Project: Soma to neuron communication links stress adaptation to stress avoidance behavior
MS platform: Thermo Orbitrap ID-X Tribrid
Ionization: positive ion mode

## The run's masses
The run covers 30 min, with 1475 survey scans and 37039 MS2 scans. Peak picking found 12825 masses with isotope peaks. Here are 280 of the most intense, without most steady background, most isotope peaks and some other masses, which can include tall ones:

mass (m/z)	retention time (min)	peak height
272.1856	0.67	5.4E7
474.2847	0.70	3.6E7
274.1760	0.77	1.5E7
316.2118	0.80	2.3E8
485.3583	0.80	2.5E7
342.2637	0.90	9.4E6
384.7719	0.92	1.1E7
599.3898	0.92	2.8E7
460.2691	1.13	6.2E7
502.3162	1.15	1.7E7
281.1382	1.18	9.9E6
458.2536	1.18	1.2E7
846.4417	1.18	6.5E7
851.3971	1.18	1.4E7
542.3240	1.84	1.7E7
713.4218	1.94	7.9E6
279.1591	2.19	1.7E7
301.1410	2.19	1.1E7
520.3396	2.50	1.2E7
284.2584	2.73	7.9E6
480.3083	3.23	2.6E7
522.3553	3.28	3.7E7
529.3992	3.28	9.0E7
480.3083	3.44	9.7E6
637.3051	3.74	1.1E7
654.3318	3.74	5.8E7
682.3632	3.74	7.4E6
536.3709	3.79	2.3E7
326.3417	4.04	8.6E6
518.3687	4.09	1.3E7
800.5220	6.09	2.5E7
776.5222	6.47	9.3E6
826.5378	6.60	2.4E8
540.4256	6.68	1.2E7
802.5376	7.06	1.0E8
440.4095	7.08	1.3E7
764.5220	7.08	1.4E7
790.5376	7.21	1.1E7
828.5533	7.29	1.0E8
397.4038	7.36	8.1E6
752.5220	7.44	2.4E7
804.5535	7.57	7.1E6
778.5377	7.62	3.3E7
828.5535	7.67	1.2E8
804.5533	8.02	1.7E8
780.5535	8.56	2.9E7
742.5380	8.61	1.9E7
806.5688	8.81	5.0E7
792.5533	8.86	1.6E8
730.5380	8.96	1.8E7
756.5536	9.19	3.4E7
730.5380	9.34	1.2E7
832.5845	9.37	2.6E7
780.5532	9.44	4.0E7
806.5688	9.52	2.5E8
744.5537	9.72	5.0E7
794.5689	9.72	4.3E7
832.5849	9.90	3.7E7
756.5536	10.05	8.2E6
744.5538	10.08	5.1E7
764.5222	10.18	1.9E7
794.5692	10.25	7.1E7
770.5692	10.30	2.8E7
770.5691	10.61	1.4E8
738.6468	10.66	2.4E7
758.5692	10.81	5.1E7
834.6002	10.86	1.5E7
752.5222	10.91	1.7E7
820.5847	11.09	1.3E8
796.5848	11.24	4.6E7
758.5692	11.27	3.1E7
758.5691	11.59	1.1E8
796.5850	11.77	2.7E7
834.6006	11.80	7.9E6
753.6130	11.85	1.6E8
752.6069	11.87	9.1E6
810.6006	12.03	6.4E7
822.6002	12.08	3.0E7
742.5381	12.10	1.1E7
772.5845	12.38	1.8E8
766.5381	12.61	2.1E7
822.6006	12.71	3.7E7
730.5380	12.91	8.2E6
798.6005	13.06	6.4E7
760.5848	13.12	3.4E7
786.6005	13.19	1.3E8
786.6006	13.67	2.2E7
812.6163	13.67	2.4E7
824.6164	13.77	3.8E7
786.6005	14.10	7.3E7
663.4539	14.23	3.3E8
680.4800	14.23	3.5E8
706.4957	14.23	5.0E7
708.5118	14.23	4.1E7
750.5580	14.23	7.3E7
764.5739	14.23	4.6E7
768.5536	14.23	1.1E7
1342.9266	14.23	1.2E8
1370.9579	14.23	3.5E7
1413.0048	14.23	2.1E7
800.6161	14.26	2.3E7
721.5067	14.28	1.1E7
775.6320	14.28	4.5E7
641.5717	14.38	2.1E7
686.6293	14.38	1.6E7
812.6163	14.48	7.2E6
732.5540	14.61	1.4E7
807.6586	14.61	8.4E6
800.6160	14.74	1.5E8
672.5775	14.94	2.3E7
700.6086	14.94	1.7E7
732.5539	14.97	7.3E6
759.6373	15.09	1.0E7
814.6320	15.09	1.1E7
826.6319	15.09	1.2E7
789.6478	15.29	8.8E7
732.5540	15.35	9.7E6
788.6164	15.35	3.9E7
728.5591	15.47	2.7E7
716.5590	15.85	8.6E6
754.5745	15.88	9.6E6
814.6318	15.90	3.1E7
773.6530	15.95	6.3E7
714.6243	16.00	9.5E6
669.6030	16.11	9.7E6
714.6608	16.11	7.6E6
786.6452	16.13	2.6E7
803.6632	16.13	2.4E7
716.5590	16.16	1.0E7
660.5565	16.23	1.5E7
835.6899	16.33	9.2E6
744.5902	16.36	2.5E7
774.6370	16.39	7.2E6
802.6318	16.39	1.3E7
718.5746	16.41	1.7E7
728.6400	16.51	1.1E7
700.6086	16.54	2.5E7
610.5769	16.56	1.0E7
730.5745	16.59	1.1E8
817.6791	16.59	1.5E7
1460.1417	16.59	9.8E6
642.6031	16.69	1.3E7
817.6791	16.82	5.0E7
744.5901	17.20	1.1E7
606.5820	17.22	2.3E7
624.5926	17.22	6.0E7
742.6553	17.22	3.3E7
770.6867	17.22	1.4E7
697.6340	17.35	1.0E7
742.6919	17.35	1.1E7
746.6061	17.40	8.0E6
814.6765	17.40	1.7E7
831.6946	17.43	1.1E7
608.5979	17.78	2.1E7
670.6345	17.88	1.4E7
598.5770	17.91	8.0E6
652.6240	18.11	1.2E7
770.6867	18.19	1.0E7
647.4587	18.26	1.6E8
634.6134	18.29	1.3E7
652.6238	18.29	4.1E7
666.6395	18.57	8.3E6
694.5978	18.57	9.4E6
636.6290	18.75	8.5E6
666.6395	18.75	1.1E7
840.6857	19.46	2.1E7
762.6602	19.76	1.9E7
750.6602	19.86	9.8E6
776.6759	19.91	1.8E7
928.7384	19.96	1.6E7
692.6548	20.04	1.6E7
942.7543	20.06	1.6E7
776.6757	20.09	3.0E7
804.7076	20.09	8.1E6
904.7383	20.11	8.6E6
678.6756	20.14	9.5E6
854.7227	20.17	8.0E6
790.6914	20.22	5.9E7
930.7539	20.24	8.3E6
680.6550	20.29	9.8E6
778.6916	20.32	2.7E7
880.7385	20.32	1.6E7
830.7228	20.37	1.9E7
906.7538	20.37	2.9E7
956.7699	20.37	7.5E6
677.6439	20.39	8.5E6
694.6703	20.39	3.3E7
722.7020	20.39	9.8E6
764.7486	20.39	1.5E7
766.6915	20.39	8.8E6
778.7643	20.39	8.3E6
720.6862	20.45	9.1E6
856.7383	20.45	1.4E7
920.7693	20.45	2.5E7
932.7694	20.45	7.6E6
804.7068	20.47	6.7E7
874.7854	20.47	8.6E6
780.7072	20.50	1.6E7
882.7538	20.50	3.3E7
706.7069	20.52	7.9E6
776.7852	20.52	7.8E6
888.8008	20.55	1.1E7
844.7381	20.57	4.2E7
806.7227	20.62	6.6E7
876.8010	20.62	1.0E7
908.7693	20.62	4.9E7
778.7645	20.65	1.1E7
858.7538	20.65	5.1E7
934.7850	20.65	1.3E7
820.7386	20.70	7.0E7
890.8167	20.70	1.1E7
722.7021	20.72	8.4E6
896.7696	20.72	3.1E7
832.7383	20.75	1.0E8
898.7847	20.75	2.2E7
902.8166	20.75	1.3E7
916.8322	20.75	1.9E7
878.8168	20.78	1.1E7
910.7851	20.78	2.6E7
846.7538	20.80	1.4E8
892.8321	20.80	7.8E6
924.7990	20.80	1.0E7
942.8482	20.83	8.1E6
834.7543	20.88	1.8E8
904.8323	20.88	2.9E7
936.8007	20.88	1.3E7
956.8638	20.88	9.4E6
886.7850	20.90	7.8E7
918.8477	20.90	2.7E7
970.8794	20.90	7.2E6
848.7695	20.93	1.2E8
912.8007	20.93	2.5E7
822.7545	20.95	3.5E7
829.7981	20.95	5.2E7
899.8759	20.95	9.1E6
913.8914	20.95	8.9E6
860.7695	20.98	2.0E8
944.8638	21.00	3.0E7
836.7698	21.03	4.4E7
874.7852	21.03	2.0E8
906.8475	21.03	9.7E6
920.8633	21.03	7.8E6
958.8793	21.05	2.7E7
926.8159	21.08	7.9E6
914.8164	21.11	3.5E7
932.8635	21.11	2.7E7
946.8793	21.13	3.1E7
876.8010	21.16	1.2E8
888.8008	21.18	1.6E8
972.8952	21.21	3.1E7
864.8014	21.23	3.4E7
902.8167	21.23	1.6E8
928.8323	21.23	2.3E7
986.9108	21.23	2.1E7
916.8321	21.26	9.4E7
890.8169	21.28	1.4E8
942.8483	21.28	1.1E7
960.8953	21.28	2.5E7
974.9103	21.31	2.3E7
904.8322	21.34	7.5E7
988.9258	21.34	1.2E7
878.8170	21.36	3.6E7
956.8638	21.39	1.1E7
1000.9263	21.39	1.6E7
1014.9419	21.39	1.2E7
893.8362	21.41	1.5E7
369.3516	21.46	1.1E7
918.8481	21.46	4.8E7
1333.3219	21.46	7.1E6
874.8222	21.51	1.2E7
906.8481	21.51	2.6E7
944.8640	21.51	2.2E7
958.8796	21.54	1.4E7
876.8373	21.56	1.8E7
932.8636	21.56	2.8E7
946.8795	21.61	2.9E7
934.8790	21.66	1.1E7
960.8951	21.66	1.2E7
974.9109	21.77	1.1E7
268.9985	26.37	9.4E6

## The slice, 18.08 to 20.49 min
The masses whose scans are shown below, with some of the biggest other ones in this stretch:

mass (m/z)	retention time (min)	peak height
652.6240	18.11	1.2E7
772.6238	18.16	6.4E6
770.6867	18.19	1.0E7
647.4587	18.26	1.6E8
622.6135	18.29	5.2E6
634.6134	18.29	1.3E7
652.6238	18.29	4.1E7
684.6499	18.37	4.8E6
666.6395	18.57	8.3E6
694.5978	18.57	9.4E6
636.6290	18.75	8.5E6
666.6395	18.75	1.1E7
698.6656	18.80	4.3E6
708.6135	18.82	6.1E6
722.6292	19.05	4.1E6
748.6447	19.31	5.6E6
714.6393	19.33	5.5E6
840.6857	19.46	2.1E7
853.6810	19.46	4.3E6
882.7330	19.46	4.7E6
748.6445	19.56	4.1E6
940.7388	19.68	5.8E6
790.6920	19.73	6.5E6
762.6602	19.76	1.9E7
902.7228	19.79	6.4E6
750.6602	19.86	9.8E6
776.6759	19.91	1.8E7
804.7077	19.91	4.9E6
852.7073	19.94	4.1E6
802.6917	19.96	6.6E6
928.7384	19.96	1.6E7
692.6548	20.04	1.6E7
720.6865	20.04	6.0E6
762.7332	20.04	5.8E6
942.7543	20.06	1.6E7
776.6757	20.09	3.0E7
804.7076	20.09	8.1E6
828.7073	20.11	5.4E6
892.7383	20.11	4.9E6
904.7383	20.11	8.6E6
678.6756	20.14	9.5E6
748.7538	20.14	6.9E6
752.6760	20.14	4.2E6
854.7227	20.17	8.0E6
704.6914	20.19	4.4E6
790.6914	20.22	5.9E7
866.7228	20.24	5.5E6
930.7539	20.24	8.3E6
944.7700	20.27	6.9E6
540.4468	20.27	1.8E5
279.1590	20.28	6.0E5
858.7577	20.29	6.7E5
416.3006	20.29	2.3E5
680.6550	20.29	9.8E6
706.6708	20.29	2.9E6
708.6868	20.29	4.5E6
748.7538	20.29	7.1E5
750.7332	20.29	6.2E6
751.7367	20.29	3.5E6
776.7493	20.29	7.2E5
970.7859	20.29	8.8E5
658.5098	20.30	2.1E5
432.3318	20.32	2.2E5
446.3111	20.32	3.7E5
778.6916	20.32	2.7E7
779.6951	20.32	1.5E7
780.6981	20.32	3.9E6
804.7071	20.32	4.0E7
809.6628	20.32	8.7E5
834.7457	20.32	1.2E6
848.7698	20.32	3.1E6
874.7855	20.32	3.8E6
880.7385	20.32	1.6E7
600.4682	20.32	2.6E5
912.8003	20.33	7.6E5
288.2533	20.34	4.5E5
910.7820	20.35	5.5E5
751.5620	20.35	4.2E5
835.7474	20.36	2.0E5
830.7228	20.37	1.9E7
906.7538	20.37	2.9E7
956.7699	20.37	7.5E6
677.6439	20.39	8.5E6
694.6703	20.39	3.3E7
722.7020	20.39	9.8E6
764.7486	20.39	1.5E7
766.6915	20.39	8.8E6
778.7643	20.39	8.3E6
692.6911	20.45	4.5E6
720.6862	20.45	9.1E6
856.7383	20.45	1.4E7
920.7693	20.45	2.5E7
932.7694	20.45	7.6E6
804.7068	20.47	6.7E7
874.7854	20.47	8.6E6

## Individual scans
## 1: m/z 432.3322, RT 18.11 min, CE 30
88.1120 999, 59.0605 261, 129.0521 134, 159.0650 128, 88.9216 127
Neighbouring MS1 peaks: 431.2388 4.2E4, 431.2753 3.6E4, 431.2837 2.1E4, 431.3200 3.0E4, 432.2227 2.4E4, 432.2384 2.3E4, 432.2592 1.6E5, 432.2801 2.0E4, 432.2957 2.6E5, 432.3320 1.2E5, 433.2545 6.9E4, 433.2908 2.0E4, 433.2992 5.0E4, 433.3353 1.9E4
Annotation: Composition C23H46NO6+; not identified further. This scan alone may not settle the call. (p = 0.96) The spectrum may be mixed.
Fragment ions:
  159.0650: C7H11O4+

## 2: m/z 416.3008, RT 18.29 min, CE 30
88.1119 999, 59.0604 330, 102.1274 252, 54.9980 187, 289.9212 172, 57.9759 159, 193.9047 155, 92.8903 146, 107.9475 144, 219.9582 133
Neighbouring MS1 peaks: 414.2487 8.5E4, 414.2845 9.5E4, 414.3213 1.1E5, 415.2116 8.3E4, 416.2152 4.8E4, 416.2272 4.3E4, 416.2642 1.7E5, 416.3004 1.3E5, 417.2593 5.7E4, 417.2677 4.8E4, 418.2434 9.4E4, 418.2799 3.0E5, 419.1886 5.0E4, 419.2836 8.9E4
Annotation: Best ion formula, uncertain: C22H42NO6+. This scan alone may not settle the call. Some main peaks are unassigned, so the spectrum may be mixed. The spectrum may be mixed.

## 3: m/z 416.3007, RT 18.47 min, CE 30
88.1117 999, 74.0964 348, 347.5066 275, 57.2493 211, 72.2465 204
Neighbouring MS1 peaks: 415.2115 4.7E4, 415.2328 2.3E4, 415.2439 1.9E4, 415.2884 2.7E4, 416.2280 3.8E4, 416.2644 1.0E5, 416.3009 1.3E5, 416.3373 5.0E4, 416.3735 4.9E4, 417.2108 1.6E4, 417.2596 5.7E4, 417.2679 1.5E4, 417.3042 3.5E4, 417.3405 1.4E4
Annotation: Best ion formula, uncertain: C22H42NO6+. This scan alone may not settle the call. (p = 0.83) The spectrum may be mixed.
Fragment ions:
  88.1117: C5H14N+
  74.0964: C4H12N+

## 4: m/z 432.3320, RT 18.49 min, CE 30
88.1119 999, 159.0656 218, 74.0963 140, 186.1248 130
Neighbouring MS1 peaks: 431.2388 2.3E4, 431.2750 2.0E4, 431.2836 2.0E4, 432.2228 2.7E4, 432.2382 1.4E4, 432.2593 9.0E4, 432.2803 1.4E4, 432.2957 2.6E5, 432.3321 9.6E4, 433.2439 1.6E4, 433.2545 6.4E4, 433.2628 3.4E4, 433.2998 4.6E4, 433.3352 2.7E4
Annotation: Best ion formula, uncertain: C23H46NO6+. The call may need more than this one scan. (p = 0.69) The spectrum may be mixed.
Fragment ions:
  159.0656: C7H11O4+

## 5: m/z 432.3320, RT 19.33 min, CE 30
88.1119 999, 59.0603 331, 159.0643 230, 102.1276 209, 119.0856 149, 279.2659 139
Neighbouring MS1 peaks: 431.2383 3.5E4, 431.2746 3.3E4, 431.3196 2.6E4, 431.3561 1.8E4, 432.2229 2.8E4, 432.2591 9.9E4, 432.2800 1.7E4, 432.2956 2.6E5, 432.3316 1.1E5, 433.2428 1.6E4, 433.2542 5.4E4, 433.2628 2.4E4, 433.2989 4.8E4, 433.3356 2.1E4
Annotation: Best ion formula, uncertain: C23H46NO6+. The call may need more than this one scan. (p = 0.65) The spectrum may be mixed.
Fragment ions:
  159.0643: C7H11O4+
  119.0856: C9H11+

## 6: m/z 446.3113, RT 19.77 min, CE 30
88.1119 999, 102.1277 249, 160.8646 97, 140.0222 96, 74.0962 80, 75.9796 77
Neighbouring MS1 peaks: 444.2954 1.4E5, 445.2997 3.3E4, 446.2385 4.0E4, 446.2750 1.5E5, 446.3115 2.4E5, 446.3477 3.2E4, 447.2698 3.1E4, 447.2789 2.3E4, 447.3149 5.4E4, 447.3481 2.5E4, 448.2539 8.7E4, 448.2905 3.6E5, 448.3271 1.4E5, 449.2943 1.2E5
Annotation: Ranked ion formulas (unconfirmed): C23H44NO7+ 0.60. Under C23H44NO7+: fragments: 102.1277 C6H16N+, 88.1119 C5H14N+, 74.0962 C4H12N+.

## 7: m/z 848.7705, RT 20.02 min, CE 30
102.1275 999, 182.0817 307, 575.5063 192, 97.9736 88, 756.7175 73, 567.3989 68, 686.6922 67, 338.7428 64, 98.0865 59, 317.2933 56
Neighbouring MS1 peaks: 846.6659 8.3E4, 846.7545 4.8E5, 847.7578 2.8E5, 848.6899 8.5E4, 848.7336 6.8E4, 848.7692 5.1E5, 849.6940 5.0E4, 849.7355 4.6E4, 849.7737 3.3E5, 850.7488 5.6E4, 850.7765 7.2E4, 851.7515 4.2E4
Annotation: Composition C53H102NO6+; not identified further. (p = 0.92). Likely class: Glycerolipids.
Fragment ions:
  182.0817: C9H12NO3+

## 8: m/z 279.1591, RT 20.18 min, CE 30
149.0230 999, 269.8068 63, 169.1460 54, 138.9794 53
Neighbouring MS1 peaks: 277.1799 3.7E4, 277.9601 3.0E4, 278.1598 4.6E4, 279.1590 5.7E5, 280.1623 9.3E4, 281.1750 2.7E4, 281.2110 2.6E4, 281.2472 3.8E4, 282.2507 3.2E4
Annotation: Composition C16H23O4+; not identified further. (p = 0.97).
Chance of each structure for C16H22O4 [M+H]+:
  Dibutyl phthalate, CCCCOC(=O)c1ccccc1C(=O)OCCCC, p=26%
  Octyl hydrogen phthalate, CCCCCCCCOC(=O)c1ccccc1C(=O)O, p=6%
  Diisobutyl phthalate, CC(C)COC(=O)c1ccccc1C(=O)OCC(C)C, p=5%
  MEHP, CCCCC(CC)COC(=O)c1ccccc1C(=O)O, p=4%
  not listed, p=59%
Fragment ions:
  149.0230: C8H5O3+

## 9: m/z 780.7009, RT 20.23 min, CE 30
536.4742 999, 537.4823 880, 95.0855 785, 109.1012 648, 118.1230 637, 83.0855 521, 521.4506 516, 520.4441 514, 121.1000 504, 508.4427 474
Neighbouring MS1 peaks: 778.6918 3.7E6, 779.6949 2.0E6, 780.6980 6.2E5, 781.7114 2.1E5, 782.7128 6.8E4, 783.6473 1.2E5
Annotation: Low-mass fragments fit 109.1012 C8H13+, 95.0855 C7H11+, 83.0855 C6H11+.

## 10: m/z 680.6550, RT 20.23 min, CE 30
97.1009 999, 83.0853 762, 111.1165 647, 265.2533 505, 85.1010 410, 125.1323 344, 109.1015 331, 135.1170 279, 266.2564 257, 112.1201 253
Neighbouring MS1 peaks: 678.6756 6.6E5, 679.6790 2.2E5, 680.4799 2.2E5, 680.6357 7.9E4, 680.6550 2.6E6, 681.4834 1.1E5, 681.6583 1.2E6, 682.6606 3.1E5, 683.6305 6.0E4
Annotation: Likely formula C43H82O4 ([M+NH4]+, ion C43H86NO4+). (p = 0.85).
Fragment ions:
  135.1170: C10H15+
  125.1323: C9H17+
  111.1165: C8H15+
  109.1015: C8H13+
  97.1009: C7H13+
  85.1010: C6H13+
  83.0853: C6H11+

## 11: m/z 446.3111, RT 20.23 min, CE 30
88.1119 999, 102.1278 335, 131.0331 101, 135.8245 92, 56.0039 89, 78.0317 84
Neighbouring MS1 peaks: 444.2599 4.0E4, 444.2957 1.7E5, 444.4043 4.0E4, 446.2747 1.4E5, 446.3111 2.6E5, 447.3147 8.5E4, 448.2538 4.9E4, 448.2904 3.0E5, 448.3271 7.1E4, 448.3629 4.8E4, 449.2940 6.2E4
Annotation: Ranked ion formulas (unconfirmed): C23H44NO7+ 0.52. Under C23H44NO7+: assigned product ions: 131.0331 C5H7O4+, 102.1278 C6H16N+, 88.1119 C5H14N+.

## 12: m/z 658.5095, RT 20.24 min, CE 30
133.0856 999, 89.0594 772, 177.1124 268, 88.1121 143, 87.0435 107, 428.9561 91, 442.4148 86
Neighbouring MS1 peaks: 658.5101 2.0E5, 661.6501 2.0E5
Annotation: Likely formula C33H68O11 ([M+NH4]+, ion C33H72NO11+). (p = 0.77). Likely class: Organooxygen compounds.
Chance of each structure for C33H68O11 [M+NH4]+:
  C13-Alcohol-10-ethoxylate, CCCCCCCCCCCCCOCCOCCOCCOCCOCCOCCOCCOCCOCCOCCO, p=23%
  CCCCCCCCCCCC(C)OCCOCCOCCOCCOCCOCCOCCOCCOCCOCCO, p=20%
  CC(C)CCCCCCCCCCOCCOCCOCCOCCOCCOCCOCCOCCOCCOCCO, p=5%
  not listed, p=52%
Fragment ions:
  177.1124: C8H17O4+
  133.0856: C6H13O3+
  89.0594: C4H9O2+
  87.0435: C4H7O2+

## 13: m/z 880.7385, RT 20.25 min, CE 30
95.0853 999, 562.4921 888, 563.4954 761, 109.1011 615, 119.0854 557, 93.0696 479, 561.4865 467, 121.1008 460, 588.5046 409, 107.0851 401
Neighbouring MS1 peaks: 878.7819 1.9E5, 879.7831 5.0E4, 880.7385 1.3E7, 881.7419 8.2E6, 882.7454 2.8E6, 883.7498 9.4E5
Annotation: Composition C56H98NO6+; not identified further. (p = 1.00). Likely class: Glycerolipids.
Fragment ions:
  561.4865: C36H65O4+
  121.1008: C9H13+
  119.0854: C9H11+
  109.1011: C8H13+
  107.0851: C8H11+
  95.0853: C7H11+
  93.0696: C7H9+

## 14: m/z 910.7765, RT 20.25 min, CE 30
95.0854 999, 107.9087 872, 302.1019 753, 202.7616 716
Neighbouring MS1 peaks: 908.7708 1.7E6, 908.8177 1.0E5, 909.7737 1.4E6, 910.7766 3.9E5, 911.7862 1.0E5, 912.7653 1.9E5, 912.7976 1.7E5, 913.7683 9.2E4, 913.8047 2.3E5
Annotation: Composition C58H102NO6+; not identified further. What was isolated is the M+2 isotope of that ion. (p = 0.91)

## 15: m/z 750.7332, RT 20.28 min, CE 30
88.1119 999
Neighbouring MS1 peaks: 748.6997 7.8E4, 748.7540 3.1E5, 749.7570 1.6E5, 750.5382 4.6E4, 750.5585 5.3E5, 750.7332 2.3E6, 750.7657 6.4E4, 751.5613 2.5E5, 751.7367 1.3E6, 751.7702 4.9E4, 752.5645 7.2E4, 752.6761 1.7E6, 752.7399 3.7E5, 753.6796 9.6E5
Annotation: Best ion formula, uncertain: C48H96NO4+. This scan alone may not settle the call. (p = 0.84)

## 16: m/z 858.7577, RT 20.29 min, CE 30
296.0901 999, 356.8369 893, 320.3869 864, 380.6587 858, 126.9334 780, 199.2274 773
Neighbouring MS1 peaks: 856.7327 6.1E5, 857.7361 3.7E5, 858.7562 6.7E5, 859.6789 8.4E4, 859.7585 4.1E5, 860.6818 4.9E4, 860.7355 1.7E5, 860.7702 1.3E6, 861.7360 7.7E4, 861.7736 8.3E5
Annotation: Best ion formula, uncertain: C54H100NO6+. This scan alone may not settle the call. Some main peaks are unassigned, so the spectrum may be mixed.

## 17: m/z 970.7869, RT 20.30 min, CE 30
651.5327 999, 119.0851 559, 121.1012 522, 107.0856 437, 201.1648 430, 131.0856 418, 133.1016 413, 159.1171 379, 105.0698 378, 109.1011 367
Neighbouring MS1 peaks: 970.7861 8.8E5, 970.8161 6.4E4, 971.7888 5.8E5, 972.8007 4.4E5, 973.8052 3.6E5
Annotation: Likely formula C63H100O6 ([M+NH4]+, ion C63H104NO6+). (p = 0.98). Likely class: Glycerolipids.
Fragment ions:
  651.5327: C43H71O4+
  159.1171: C12H15+
  133.1016: C10H13+
  131.0856: C10H11+
  121.1012: C9H13+
  119.0851: C9H11+
  109.1011: C8H13+
  107.0856: C8H11+
  105.0698: C8H9+

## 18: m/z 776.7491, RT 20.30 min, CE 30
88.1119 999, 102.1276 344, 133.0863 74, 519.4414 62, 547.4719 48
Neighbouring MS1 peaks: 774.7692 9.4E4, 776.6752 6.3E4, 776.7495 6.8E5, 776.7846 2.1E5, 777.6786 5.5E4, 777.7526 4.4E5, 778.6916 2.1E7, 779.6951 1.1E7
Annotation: Low-mass fragments fit 102.1276 C6H16N+, 88.1119 C5H14N+.

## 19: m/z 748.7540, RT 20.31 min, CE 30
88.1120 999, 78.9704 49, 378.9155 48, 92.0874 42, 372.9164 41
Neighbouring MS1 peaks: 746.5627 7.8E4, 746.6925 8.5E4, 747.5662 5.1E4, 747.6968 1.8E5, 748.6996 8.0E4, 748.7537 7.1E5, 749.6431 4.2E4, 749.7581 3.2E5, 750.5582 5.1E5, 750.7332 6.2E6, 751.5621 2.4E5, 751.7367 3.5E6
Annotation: Best ion formula, uncertain: C49H98NO3+. This scan alone may not settle the call. (p = 0.81).
Fragment ions:
  88.1120: C5H14N+

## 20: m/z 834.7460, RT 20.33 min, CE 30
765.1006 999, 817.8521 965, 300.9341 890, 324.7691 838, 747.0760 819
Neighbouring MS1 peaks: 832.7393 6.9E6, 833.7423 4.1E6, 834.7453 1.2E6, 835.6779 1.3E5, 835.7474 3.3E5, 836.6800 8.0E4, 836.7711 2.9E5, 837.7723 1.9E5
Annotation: Best ion formula, uncertain: C52H98NO6+. What was isolated is the M+2 isotope of that ion.

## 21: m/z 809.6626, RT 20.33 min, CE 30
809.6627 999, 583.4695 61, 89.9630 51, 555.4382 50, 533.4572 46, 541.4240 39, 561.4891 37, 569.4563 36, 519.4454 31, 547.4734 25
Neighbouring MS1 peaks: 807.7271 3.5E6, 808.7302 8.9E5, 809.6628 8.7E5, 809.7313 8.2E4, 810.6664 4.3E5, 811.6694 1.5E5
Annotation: Likely formula C50H90O6 ([M+Na]+, ion C50H90NaO6+). (p = 0.98).
Fragment ions:
  809.6627: precursor
  569.4563: C37H61O4+
  555.4382: C34H60NaO4+
  541.4240: C35H57O4+

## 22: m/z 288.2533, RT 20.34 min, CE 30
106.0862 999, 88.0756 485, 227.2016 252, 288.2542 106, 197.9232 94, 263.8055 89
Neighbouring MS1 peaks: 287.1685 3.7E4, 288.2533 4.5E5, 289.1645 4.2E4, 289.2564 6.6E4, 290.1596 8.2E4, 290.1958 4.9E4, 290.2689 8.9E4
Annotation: Lauryl diethanolamide, CCCCCCCCCCCC(=O)N(CCO)CCO or a close isomer (C16H33NO3, [M+H]+). (p = 0.99). Likely class: Fatty Acyls.
Chance of each structure for C16H33NO3 [M+H]+:
  Lauryl diethanolamide, CCCCCCCCCCCC(=O)N(CCO)CCO, p=16%
  not listed, p=84%
Fragment ions:
  288.2542: precursor
  106.0862: C4H12NO2+
  88.0756: C4H10NO+

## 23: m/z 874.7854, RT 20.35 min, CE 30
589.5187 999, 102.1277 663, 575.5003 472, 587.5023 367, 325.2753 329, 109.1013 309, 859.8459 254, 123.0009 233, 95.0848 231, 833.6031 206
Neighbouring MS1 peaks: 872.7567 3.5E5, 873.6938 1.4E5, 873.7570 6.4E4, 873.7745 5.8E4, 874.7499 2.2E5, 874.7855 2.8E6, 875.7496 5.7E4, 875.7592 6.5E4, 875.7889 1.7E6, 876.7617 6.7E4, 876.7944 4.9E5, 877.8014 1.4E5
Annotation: Composition C55H104NO6+; not identified further. (p = 0.98). Likely class: Glycerolipids.
Fragment ions:
  589.5187: C38H69O4+
  587.5023: C38H67O4+
  325.2753: C23H35N+•
  109.1013: C8H13+
  95.0848: C7H11+

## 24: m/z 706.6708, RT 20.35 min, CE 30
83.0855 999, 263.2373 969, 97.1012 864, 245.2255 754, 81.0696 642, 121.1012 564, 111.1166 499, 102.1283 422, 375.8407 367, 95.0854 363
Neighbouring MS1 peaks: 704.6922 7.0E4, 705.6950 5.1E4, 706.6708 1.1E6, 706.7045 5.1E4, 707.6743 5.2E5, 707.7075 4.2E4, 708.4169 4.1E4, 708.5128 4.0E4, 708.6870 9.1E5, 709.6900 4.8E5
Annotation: Best ion formula, uncertain: C45H88NO4+. Another ion of the same compound would help confirm this. (p = 0.59).
Fragment ions:
  263.2373: C18H31O+
  245.2255: C18H29+
  121.1012: C9H13+
  111.1166: C8H15+
  102.1283: C6H16N+
  97.1012: C7H13+
  95.0854: C7H11+
  83.0855: C6H11+
  81.0696: C6H9+

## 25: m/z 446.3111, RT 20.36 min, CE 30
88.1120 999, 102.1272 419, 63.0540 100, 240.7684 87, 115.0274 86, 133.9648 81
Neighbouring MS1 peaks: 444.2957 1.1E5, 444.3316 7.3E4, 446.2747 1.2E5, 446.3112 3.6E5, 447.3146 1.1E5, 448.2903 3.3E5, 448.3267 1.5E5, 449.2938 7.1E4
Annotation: Ranked ion formulas (unconfirmed): C23H44NO7+ 0.67. Under C23H44NO7+: fragments: 102.1272 C6H16N+, 88.1120 C5H14N+.

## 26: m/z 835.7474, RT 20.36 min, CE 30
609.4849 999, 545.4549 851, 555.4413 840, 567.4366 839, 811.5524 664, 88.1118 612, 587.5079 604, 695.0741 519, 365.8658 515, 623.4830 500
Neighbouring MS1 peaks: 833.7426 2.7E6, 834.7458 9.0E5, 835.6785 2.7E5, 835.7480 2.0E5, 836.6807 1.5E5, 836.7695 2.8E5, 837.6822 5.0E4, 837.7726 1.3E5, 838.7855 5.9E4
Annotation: Best ion formula, uncertain: C51H99N2O6+. Another ion of the same compound would help confirm this. The spectrum may be mixed.

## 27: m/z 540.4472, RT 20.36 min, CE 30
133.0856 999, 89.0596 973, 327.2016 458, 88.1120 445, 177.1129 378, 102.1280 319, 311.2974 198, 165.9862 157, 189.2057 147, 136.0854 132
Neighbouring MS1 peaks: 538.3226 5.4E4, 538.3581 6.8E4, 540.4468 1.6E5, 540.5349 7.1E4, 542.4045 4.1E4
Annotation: Composition C28H62NO8+; not identified further. (p = 0.98). Likely class: Organooxygen compounds.
Fragment ions:
  327.2016: C14H31O8+

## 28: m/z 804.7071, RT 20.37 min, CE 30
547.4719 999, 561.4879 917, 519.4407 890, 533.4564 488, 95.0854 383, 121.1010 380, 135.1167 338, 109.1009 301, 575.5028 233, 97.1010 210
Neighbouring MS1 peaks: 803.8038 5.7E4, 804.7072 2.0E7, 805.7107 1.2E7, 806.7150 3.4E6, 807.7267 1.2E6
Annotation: Appears at about the same time as scan 21, and together they fit one molecule, C50H90O6, as [M+Na]+ there and [M+NH4]+ here. triacylglycerol; TG 47:3; C50H90O6; [M+NH4]+. Only the total of carbons and double bonds is known.
Fragment ions:
  575.5028: C37H67O4+
  561.4879: C36H65O4+
  547.4719: C35H63O4+
  533.4564: C34H61O4+
  519.4407: C33H59O4+
  135.1167: C10H15+
  121.1010: C9H13+
  109.1009: C8H13+
  97.1010: C7H13+
  95.0854: C7H11+

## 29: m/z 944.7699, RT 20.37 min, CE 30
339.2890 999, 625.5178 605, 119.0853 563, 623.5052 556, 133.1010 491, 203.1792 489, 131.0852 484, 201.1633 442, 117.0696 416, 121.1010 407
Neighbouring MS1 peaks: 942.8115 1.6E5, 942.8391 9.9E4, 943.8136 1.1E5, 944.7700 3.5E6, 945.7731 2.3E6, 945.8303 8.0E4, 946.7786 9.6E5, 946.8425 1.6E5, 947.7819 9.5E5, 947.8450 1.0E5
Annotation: Composition C61H102NO6+; not identified further. (p = 1.00). Likely class: Glycerolipids.
Fragment ions:
  625.5178: C41H69O4+
  623.5052: C44H65NO+•
  339.2890: C21H39O3+
  203.1792: C15H23+
  201.1633: C15H21+
  133.1010: C10H13+
  131.0852: C10H11+
  121.1010: C9H13+
  119.0853: C9H11+
  117.0696: C9H9+

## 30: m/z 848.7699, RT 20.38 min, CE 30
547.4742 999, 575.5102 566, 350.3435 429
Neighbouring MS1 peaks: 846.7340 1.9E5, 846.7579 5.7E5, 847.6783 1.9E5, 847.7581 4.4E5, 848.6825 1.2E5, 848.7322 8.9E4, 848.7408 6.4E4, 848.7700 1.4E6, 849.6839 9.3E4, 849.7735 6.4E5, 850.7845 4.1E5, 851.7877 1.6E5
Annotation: Best ion formula, uncertain: C53H102NO6+. This scan alone may not settle the call.

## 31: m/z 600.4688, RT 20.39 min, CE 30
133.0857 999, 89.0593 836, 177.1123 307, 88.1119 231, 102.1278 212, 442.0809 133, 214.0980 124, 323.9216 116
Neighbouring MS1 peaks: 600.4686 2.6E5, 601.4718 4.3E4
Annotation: Composition C30H66NO10+; not identified further. (p = 0.99). Likely class: Organooxygen compounds.
Fragment ions:
  214.0980: C14H14O2+•
  177.1123: C8H17O4+
  133.0857: C6H13O3+
  89.0593: C4H9O2+

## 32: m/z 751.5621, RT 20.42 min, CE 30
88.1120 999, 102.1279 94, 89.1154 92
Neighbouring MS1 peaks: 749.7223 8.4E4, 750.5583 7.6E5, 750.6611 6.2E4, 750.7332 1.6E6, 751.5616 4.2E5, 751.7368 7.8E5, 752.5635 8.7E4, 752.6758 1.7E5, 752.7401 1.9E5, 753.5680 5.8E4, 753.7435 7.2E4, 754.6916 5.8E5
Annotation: Low-mass fragments fit 102.1279 C6H16N+, 88.1120 C5H14N+. The spectrum may be mixed.

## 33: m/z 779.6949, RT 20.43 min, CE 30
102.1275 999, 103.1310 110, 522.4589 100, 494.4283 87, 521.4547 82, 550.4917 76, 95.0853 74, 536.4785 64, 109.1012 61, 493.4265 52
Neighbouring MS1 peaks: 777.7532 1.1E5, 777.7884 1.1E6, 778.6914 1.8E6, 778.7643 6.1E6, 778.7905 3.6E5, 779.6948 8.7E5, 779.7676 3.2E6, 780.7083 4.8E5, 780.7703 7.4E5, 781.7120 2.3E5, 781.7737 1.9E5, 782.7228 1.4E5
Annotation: Composition C48H92NO6+; not identified further. (p = 0.95) Likely class: Glycerolipids. What was isolated is the M+1 isotope of that ion. The spectrum may be mixed.

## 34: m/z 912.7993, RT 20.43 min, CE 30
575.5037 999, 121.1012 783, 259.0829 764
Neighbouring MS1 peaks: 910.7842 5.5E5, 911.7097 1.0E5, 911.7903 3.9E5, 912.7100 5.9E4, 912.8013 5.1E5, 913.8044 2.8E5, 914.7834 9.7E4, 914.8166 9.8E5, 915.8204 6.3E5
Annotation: Best ion formula, uncertain: C58H106NO6+. This scan alone may not settle the call. (p = 0.71).
Fragment ions:
  575.5037: C37H67O4+
  259.0829: C14H13NO4+•
  121.1012: C9H13+

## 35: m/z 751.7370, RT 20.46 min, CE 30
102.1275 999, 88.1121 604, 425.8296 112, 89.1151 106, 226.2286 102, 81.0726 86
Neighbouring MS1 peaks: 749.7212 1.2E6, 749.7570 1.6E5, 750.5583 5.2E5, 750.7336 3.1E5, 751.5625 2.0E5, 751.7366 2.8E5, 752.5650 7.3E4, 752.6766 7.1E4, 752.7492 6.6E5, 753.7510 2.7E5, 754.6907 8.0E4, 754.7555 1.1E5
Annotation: Best ion formula, uncertain: C48H96NO4+. What was isolated is the M+1 isotope of that ion. (p = 0.80)

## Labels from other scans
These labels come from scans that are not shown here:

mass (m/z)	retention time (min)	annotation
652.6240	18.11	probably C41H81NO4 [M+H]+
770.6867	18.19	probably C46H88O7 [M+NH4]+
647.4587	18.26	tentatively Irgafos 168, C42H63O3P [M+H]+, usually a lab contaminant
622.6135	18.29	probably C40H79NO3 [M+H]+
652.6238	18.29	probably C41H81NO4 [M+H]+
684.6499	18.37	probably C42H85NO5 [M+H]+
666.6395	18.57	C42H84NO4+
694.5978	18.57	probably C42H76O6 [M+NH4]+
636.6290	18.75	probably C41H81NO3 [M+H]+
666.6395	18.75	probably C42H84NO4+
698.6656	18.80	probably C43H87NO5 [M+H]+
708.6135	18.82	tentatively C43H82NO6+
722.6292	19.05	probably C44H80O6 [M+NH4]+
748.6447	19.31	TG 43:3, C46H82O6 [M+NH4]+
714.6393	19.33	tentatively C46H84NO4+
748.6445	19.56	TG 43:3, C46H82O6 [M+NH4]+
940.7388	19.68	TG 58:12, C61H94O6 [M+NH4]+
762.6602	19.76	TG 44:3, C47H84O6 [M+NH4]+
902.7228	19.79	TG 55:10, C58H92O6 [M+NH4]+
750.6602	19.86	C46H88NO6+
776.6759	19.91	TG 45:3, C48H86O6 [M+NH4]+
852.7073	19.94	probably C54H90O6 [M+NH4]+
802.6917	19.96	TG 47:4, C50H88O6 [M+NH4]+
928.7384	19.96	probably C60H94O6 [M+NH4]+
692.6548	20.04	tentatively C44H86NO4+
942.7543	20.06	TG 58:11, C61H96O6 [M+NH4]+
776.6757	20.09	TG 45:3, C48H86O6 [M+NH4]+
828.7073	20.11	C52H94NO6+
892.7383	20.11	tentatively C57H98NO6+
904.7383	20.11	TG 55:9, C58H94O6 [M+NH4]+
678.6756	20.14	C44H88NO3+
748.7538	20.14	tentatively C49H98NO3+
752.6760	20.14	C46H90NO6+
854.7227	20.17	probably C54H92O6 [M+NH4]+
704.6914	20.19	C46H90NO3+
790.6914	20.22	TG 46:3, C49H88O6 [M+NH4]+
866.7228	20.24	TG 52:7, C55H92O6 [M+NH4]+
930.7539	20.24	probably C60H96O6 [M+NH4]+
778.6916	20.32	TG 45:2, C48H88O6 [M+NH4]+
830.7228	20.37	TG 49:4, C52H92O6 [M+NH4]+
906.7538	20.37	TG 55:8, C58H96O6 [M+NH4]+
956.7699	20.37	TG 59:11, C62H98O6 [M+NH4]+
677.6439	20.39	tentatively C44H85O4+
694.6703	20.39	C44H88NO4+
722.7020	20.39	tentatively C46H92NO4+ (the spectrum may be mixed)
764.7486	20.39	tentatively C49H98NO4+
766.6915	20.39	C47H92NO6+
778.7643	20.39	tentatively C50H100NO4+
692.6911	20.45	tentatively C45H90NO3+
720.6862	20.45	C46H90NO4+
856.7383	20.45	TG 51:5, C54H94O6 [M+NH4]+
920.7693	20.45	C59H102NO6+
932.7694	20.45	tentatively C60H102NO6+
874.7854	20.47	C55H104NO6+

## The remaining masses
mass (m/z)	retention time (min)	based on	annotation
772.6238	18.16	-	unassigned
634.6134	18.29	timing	probably [M+H-H2O]+ of the molecule that gives 652.6238 (C41H81NO4)
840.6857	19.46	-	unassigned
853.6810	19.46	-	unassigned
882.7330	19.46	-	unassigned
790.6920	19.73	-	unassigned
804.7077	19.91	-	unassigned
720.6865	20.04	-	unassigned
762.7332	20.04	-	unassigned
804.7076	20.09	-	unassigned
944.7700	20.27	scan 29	C61H102NO6+
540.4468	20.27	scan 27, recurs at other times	C28H62NO8+ (perhaps background, or a peak's tail)
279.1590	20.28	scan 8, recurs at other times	C16H23O4+ (perhaps background, or a peak's tail)
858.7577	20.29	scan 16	tentatively C54H100NO6+ (the spectrum may be mixed)
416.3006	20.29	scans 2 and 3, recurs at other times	tentatively C22H42NO6+ (the spectrum may be mixed) (perhaps background, or a peak's tail)
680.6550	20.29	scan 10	probably C43H82O4 [M+NH4]+
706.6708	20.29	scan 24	tentatively C45H88NO4+
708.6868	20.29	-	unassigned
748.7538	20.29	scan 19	tentatively C49H98NO3+
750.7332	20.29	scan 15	tentatively C48H96NO4+
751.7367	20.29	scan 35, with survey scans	probably an isotope peak of 750.7332
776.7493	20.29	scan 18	unassigned
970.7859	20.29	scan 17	probably C63H100O6 [M+NH4]+
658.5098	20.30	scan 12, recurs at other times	probably C33H68O11 [M+NH4]+ (perhaps background, or a peak's tail)
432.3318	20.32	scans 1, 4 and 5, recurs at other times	probably C23H46NO6+ (the spectrum may be mixed) (perhaps background, or a peak's tail)
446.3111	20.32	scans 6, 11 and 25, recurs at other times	unassigned (perhaps background, or a peak's tail)
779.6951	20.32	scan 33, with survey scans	probably an isotope peak of 778.6916
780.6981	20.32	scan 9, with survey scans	probably an isotope peak of 778.6916
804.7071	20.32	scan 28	TG 47:3, C50H90O6 [M+NH4]+
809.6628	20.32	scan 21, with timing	probably [M+Na]+ of the molecule that gives 804.7071 (TG 47:3)
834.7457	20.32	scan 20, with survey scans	probably an isotope peak of 833.7423
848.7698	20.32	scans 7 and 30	C53H102NO6+
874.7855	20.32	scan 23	C55H104NO6+
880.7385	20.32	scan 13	C56H98NO6+
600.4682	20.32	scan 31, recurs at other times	C30H66NO10+ (perhaps background, or a peak's tail)
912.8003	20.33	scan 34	tentatively C58H106NO6+
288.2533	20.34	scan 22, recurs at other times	Lauryl diethanolamide or an isomer, C16H33NO3 [M+H]+, usually a lab contaminant (perhaps background, or a peak's tail)
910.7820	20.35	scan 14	perhaps an isotope peak of C58H102NO6+
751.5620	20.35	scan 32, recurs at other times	unassigned (perhaps background, or a peak's tail)
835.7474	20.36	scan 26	tentatively C51H99N2O6+ (the spectrum may be mixed)
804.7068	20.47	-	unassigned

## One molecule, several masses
- At 18.29 min, 2 masses probably come from one molecule, C41H81NO4: 652.6238 [M+H]+ and 634.6134 [M+H-H2O]+.
- At 20.32 min, 2 masses probably come from one molecule, TG 47:3 (C50H90O6): 804.7071 [M+NH4]+ and 809.6628 [M+Na]+.